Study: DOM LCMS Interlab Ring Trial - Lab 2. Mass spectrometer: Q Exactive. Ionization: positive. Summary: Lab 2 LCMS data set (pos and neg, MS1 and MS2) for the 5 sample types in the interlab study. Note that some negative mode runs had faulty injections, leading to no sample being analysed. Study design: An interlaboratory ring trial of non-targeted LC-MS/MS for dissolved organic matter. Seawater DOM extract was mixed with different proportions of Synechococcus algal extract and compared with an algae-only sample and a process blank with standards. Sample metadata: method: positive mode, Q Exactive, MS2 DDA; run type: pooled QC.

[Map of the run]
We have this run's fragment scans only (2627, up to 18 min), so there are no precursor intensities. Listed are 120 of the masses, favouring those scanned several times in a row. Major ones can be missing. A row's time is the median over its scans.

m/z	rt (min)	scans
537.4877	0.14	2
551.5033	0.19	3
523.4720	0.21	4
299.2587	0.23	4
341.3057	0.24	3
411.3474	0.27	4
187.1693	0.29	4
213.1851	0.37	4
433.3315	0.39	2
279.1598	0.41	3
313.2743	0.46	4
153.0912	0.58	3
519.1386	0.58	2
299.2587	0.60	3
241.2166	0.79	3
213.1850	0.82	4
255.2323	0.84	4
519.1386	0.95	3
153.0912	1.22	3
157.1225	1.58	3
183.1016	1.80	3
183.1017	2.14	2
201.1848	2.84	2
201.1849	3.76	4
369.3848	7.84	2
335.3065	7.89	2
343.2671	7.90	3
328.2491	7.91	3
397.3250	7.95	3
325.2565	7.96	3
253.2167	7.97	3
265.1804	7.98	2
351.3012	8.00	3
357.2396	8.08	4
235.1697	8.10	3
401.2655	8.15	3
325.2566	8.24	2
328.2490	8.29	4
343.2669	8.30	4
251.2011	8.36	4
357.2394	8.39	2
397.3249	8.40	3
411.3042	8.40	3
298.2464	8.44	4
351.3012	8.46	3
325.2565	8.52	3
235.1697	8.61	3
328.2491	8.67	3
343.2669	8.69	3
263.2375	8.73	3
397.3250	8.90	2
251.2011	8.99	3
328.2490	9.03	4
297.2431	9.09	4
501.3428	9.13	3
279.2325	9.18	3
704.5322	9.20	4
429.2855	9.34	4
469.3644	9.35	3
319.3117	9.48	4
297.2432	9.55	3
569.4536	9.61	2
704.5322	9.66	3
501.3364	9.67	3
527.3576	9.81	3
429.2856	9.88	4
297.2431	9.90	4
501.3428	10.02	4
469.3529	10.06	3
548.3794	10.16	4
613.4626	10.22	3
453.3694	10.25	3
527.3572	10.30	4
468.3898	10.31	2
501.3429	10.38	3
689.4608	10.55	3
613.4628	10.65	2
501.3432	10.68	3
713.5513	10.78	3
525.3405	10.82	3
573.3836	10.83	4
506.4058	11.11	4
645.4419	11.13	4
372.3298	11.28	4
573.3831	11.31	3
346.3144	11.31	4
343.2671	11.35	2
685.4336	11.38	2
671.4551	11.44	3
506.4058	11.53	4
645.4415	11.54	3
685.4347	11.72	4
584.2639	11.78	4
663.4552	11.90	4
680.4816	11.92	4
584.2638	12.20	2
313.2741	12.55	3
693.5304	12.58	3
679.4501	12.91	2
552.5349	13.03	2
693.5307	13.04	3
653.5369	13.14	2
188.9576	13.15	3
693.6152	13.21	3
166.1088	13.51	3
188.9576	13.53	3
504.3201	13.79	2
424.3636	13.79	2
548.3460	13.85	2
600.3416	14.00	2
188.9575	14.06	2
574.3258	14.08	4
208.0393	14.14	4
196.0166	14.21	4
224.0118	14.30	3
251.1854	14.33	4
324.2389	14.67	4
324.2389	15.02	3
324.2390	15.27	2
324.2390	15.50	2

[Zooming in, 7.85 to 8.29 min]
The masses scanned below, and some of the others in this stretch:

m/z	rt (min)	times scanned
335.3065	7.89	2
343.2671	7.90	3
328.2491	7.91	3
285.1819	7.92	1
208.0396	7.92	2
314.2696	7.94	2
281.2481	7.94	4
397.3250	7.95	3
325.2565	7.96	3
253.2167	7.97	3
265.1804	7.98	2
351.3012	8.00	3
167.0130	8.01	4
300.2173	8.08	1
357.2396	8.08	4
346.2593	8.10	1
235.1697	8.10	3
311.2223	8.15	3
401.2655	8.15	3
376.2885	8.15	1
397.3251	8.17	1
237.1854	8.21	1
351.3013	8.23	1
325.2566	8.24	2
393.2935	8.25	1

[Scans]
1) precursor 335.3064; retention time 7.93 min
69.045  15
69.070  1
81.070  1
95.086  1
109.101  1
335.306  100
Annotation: C21H39N2O+; most likely C21H38N2O as [M+H]+. No structure assigned.
Peak formulas, by exact mass: 335.306 precursor; 95.086 C7H11+; 69.045 C3H5N2+

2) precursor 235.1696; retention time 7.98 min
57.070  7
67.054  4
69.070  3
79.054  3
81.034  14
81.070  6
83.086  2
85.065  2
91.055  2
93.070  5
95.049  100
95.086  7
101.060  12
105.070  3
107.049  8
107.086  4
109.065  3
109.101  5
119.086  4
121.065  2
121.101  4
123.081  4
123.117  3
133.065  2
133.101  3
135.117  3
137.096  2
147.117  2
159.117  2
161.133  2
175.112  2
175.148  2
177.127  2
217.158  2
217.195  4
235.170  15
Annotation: The ion is C15H23O2+.
Peak formulas, by exact mass: 235.170 precursor; 109.101 C8H13+; 107.049 C7H7O+; 101.060 C5H9O2+; 95.086 C7H11+; 95.049 C6H7O+; 93.070 C7H9+; 81.070 C6H9+; 81.034 C5H5O+; 67.054 C5H7+; 57.070 C4H9+

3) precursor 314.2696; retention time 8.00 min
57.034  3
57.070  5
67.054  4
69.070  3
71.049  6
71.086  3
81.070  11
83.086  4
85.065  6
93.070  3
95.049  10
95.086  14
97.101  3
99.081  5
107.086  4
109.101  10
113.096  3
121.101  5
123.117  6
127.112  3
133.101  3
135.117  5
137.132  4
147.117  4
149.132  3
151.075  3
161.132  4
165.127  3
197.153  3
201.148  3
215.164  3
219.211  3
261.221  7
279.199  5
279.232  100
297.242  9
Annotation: The ion is C18H36NO3+.
Peak formulas, by exact mass: 297.242 C18H33O3+ loss of NH3; 279.232 C18H31O2+ loss of H2O + NH3; 261.221 C18H29O+ loss of 2 H2O + NH3; 147.117 C11H15+; 135.117 C10H15+; 109.101 C8H13+; 107.086 C8H11+; 99.081 C6H11O+; 95.086 C7H11+; 95.049 C6H7O+; 85.065 C5H9O+; 83.086 C6H11+; 81.070 C6H9+; 71.049 C4H7O+; 57.070 C4H9+

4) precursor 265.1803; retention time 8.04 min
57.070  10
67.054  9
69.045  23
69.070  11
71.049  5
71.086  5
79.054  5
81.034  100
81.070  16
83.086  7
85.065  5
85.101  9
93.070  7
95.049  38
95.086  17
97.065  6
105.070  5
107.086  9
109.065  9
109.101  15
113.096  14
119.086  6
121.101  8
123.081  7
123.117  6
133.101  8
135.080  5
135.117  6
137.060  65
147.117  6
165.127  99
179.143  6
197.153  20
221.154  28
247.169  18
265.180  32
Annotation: The ion is C16H25O3+.
Peak formulas, by exact mass: 265.180 precursor; 247.169 C16H23O2+ loss of H2O; 221.154 C14H21O2+ loss of C2H4O; 197.153 C12H21O2+ loss of C4H4O; 179.143 C12H19O+ loss of C4H6O2; 165.127 C11H17O+; 147.117 C11H15+; 137.060 C8H9O2+; 135.117 C10H15+; 135.080 C9H11O+; 133.101 C10H13+; 119.086 C9H11+; 113.096 C7H13O+; 109.101 C8H13+; 109.065 C7H9O+; 107.086 C8H11+; 105.070 C8H9+; 97.065 C6H9O+; 95.086 C7H11+; 95.049 C6H7O+; 93.070 C7H9+; 85.101 C6H13+; 85.065 C5H9O+; 83.086 C6H11+; 81.070 C6H9+; 81.034 C5H5O+; 79.054 C6H7+; 71.086 C5H11+; 69.070 C5H9+; 67.054 C5H7+; 57.070 C4H9+

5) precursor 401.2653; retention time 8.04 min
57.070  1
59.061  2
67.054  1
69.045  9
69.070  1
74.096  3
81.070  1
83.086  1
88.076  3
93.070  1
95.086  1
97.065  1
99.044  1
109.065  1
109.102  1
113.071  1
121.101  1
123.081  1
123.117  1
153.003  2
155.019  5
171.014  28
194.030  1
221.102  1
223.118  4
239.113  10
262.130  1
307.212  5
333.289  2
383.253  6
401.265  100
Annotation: Tentative composition C20H37N2O6+. This ion alone may not settle the call.

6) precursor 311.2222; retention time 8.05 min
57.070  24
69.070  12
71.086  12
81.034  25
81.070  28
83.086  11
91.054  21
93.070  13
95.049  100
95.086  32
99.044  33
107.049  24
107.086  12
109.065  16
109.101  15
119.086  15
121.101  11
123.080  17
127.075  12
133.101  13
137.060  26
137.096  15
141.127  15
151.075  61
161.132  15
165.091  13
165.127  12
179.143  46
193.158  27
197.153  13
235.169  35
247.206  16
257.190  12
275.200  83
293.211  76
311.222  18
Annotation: The ion is C18H31O4+.
Peak formulas, by exact mass: 311.222 precursor; 293.211 C18H29O3+ loss of H2O; 275.200 C18H27O2+ loss of 2 H2O; 257.190 C18H25O+ loss of 3 H2O; 247.206 C17H27O+ loss of CH2O2 + H2O; 235.169 C15H23O2+ loss of C3H8O2; 197.153 C12H21O2+; 193.158 C13H21O+; 179.143 C12H19O+; 165.127 C11H17O+; 165.091 C10H13O2+; 161.132 C12H17+; 151.075 C9H11O2+; 141.127 C9H17O+; 137.096 C9H13O+; 137.060 C8H9O2+; 133.101 C10H13+; 127.075 C7H11O2+; 119.086 C9H11+; 109.101 C8H13+; 109.065 C7H9O+; 107.086 C8H11+; 107.049 C7H7O+; 99.044 C5H7O2+; 95.086 C7H11+; 95.049 C6H7O+; 93.070 C7H9+; 91.054 C7H7+; 83.086 C6H11+; 81.070 C6H9+; 81.034 C5H5O+; 71.086 C5H11+; 69.070 C5H9+; 57.070 C4H9+

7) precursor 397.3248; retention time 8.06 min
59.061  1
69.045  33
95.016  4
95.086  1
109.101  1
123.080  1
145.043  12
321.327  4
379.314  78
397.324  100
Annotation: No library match. No formula scored well. Losses from the precursor: H2O to 379.314. Low-mass fragments fit 69.045 C3H5N2+.

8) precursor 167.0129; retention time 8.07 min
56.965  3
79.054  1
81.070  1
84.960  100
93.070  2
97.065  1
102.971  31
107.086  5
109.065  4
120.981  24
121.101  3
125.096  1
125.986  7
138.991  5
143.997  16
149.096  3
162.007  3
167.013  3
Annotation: Reads as inorganic or metal-containing ion.

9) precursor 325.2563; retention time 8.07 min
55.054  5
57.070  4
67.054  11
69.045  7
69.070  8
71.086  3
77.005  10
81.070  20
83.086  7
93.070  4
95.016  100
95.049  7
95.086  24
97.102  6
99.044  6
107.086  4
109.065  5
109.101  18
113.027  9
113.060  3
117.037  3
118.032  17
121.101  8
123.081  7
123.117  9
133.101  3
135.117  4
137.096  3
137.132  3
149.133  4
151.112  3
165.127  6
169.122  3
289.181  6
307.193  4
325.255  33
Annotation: Tentative composition C20H37OS+. This ion alone may not settle the call. Some main peaks are unassigned, so the spectrum may be mixed.

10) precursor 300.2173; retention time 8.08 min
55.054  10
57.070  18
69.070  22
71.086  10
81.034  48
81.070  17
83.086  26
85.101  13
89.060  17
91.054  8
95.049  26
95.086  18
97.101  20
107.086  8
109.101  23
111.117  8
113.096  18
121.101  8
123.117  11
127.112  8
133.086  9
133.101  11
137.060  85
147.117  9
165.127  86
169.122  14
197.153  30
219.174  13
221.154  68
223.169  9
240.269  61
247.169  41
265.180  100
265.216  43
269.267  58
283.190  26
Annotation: C16H30NO4+; most likely C16H26O4 as [M+NH4]+. No structure assigned.
Peak formulas, by exact mass: 265.180 C16H25O3+ loss of H2O + NH3; 247.169 C16H23O2+ loss of 2 H2O + NH3; 223.169 C14H23O2+ loss of C2H7NO2; 221.154 C14H21O2+; 219.174 C15H23O+; 197.153 C12H21O2+; 169.122 C10H17O2+; 165.127 C11H17O+; 147.117 C11H15+; 137.060 C8H9O2+; 133.101 C10H13+; 127.112 C8H15O+; 113.096 C7H13O+; 111.117 C8H15+; 109.101 C8H13+; 107.086 C8H11+; 97.101 C7H13+; 95.086 C7H11+; 95.049 C6H7O+; 91.054 C7H7+; 85.101 C6H13+; 83.086 C6H11+; 81.070 C6H9+; 81.034 C5H5O+; 71.086 C5H11+; 69.070 C5H9+; 57.070 C4H9+; 55.054 C4H7+

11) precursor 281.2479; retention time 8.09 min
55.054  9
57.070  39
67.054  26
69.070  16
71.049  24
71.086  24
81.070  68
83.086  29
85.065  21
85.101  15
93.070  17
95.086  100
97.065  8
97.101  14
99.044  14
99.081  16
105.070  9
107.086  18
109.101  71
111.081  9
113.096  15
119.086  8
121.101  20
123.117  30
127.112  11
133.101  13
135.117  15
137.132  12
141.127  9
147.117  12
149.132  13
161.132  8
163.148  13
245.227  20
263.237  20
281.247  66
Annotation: The ion is C18H33O2+.
Peak formulas, by exact mass: 281.247 precursor; 263.237 C18H31O+ loss of H2O; 245.227 C18H29+ loss of 2 H2O; 163.148 C12H19+; 149.132 C11H17+; 147.117 C11H15+; 141.127 C9H17O+; 137.132 C10H17+; 135.117 C10H15+; 133.101 C10H13+; 127.112 C8H15O+; 119.086 C9H11+; 113.096 C7H13O+; 111.081 C7H11O+; 109.101 C8H13+; 107.086 C8H11+; 105.070 C8H9+; 99.081 C6H11O+; 99.044 C5H7O2+; 97.101 C7H13+; 97.065 C6H9O+; 95.086 C7H11+; 93.070 C7H9+; 85.101 C6H13+; 85.065 C5H9O+; 83.086 C6H11+; 81.070 C6H9+; 71.086 C5H11+; 71.049 C4H7O+; 69.070 C5H9+; 67.054 C5H7+; 57.070 C4H9+; 55.054 C4H7+

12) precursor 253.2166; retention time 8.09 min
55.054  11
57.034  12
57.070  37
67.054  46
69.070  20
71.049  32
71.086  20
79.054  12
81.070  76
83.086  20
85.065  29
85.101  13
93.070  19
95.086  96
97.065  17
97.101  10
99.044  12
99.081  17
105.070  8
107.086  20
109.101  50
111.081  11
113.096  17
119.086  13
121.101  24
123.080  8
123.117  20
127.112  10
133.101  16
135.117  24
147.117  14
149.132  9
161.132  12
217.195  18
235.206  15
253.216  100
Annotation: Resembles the [M+H]+ spectrum of FA 18:1 (m/z 283.2632); the precursor differs by -C2H6. That gives C16H28O2 ([M+H]+). The formula is firmer than the structure.
Peak formulas, by exact mass: 253.216 precursor; 235.206 C16H27O+ loss of H2O; 217.195 C16H25+ loss of 2 H2O; 149.132 C11H17+; 135.117 C10H15+; 133.101 C10H13+; 127.112 C8H15O+; 119.086 C9H11+; 113.096 C7H13O+; 111.081 C7H11O+; 109.101 C8H13+; 107.086 C8H11+; 105.070 C8H9+; 99.081 C6H11O+; 97.101 C7H13+; 97.065 C6H9O+; 95.086 C7H11+; 93.070 C7H9+; 85.101 C6H13+; 85.065 C5H9O+; 83.086 C6H11+; 81.070 C6H9+; 79.054 C6H7+; 71.086 C5H11+; 71.049 C4H7O+; 69.070 C5H9+; 67.054 C5H7+; 57.070 C4H9+; 57.034 C3H5O+; 55.054 C4H7+

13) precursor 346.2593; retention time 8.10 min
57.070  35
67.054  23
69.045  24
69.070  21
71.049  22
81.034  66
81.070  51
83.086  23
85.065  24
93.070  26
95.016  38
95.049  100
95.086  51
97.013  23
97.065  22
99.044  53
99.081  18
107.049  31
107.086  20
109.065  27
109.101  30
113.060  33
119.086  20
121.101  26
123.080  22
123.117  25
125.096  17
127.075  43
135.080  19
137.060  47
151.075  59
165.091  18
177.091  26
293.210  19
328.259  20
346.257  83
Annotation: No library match. Formula candidates: C18H36NO5+, score 0.70. If C18H36NO5+: assigned product ions: 177.091 C11H13O2+, 165.091 C10H13O2+, 151.075 C9H11O2+, 137.060 C8H9O2+, 135.080 C9H11O+, 127.075 C7H11O2+, 125.096 C8H13O+, 119.086 C9H11+, 113.060 C6H9O2+, 109.101 C8H13+, 109.065 C7H9O+, 107.086 C8H11+, 107.049 C7H7O+, 99.081 C6H11O+, 99.044 C5H7O2+, 97.065 C6H9O+, 95.086 C7H11+, 95.049 C6H7O+, 93.070 C7H9+, 85.065 C5H9O+, 83.086 C6H11+, 81.070 C6H9+, 81.034 C5H5O+, 71.049 C4H7O+, 69.070 C5H9+, 67.054 C5H7+, 57.070 C4H9+.

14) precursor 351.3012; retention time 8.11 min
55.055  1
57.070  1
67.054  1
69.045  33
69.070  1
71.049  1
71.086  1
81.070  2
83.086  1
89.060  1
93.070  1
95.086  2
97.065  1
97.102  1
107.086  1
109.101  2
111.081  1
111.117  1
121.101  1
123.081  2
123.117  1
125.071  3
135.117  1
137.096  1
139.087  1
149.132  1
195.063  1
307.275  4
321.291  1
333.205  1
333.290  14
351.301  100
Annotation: C21H39N2O2+; most likely C21H38N2O2 as [M+H]+. No structure assigned.
Peak formulas, by exact mass: 351.301 precursor; 333.290 C21H37N2O+ loss of H2O; 307.275 C19H35N2O+ loss of C2H4O; 125.071 C6H9N2O+; 109.101 C8H13+; 95.086 C7H11+; 83.086 C6H11+; 81.070 C6H9+; 69.070 C5H9+; 69.045 C3H5N2+

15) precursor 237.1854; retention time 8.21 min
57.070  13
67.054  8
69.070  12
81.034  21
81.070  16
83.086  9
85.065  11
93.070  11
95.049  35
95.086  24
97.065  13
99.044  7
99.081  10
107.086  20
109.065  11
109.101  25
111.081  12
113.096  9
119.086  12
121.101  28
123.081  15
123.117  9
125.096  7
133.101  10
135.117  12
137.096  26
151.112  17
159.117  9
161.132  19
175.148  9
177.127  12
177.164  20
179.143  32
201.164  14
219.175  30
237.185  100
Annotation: The ion is C15H25O2+. Likely class: Prenol lipids.
Peak formulas, by exact mass: 237.185 precursor; 219.175 C15H23O+ loss of H2O; 201.164 C15H21+ loss of 2 H2O; 179.143 C12H19O+ loss of C3H6O; 177.164 C13H21+ loss of C2H4O2; 177.127 C12H17O+ loss of C3H8O; 175.148 C13H19+ loss of C2H6O2; 161.132 C12H17+ loss of C3H8O2; 159.117 C12H15+; 151.112 C10H15O+ loss of C5H10O; 137.096 C9H13O+; 135.117 C10H15+; 133.101 C10H13+; 125.096 C8H13O+; 119.086 C9H11+; 113.096 C7H13O+; 111.081 C7H11O+; 109.101 C8H13+; 109.065 C7H9O+; 107.086 C8H11+; 99.081 C6H11O+; 99.044 C5H7O2+; 97.065 C6H9O+; 95.086 C7H11+; 95.049 C6H7O+; 93.070 C7H9+; 85.065 C5H9O+; 83.086 C6H11+; 81.070 C6H9+; 81.034 C5H5O+; 69.070 C5H9+; 67.054 C5H7+; 57.070 C4H9+

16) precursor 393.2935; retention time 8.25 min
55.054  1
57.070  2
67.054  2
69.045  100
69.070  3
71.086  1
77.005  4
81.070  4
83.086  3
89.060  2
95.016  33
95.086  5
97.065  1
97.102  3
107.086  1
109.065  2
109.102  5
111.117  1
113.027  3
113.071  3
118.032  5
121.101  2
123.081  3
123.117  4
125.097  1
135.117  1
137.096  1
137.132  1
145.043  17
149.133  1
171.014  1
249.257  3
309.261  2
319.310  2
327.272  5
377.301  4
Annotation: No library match. No formula scored well. Low-mass fragments fit 109.102 C8H13+, 95.086 C7H11+, 69.045 C3H5N2+.

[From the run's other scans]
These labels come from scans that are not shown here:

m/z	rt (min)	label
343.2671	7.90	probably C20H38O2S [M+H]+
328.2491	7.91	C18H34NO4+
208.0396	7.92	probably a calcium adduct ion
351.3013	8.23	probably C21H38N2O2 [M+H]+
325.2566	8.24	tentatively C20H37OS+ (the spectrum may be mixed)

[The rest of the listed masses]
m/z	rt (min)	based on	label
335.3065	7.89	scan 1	probably C21H38N2O [M+H]+
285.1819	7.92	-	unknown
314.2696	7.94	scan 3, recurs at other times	C18H36NO3+ (perhaps background, or a peak's tail)
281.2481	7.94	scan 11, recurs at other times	C18H33O2+ (perhaps background, or a peak's tail)
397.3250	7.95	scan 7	unknown
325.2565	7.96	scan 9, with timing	probably [M+H-H2O]+ of the molecule that gives 343.2671 (C20H38O2S)
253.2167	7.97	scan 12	probably C16H28O2 [M+H]+
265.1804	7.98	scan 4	C16H25O3+
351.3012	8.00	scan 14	probably C21H38N2O2 [M+H]+
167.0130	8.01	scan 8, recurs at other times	probably an inorganic or metal-containing ion (perhaps background, or a peak's tail)
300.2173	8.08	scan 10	probably C16H26O4 [M+NH4]+
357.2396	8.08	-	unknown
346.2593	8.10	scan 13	unknown
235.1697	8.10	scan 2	C15H23O2+
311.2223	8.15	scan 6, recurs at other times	C18H31O4+ (perhaps background, or a peak's tail)
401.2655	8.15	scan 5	tentatively C20H37N2O6+
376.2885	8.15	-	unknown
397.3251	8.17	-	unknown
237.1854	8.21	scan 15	C15H25O2+
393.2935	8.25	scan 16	unknown

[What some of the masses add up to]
- At 7.90 min, 2 masses probably come from one molecule, C20H38O2S: 343.2671 [M+H]+ and 325.2565 [M+H-H2O]+.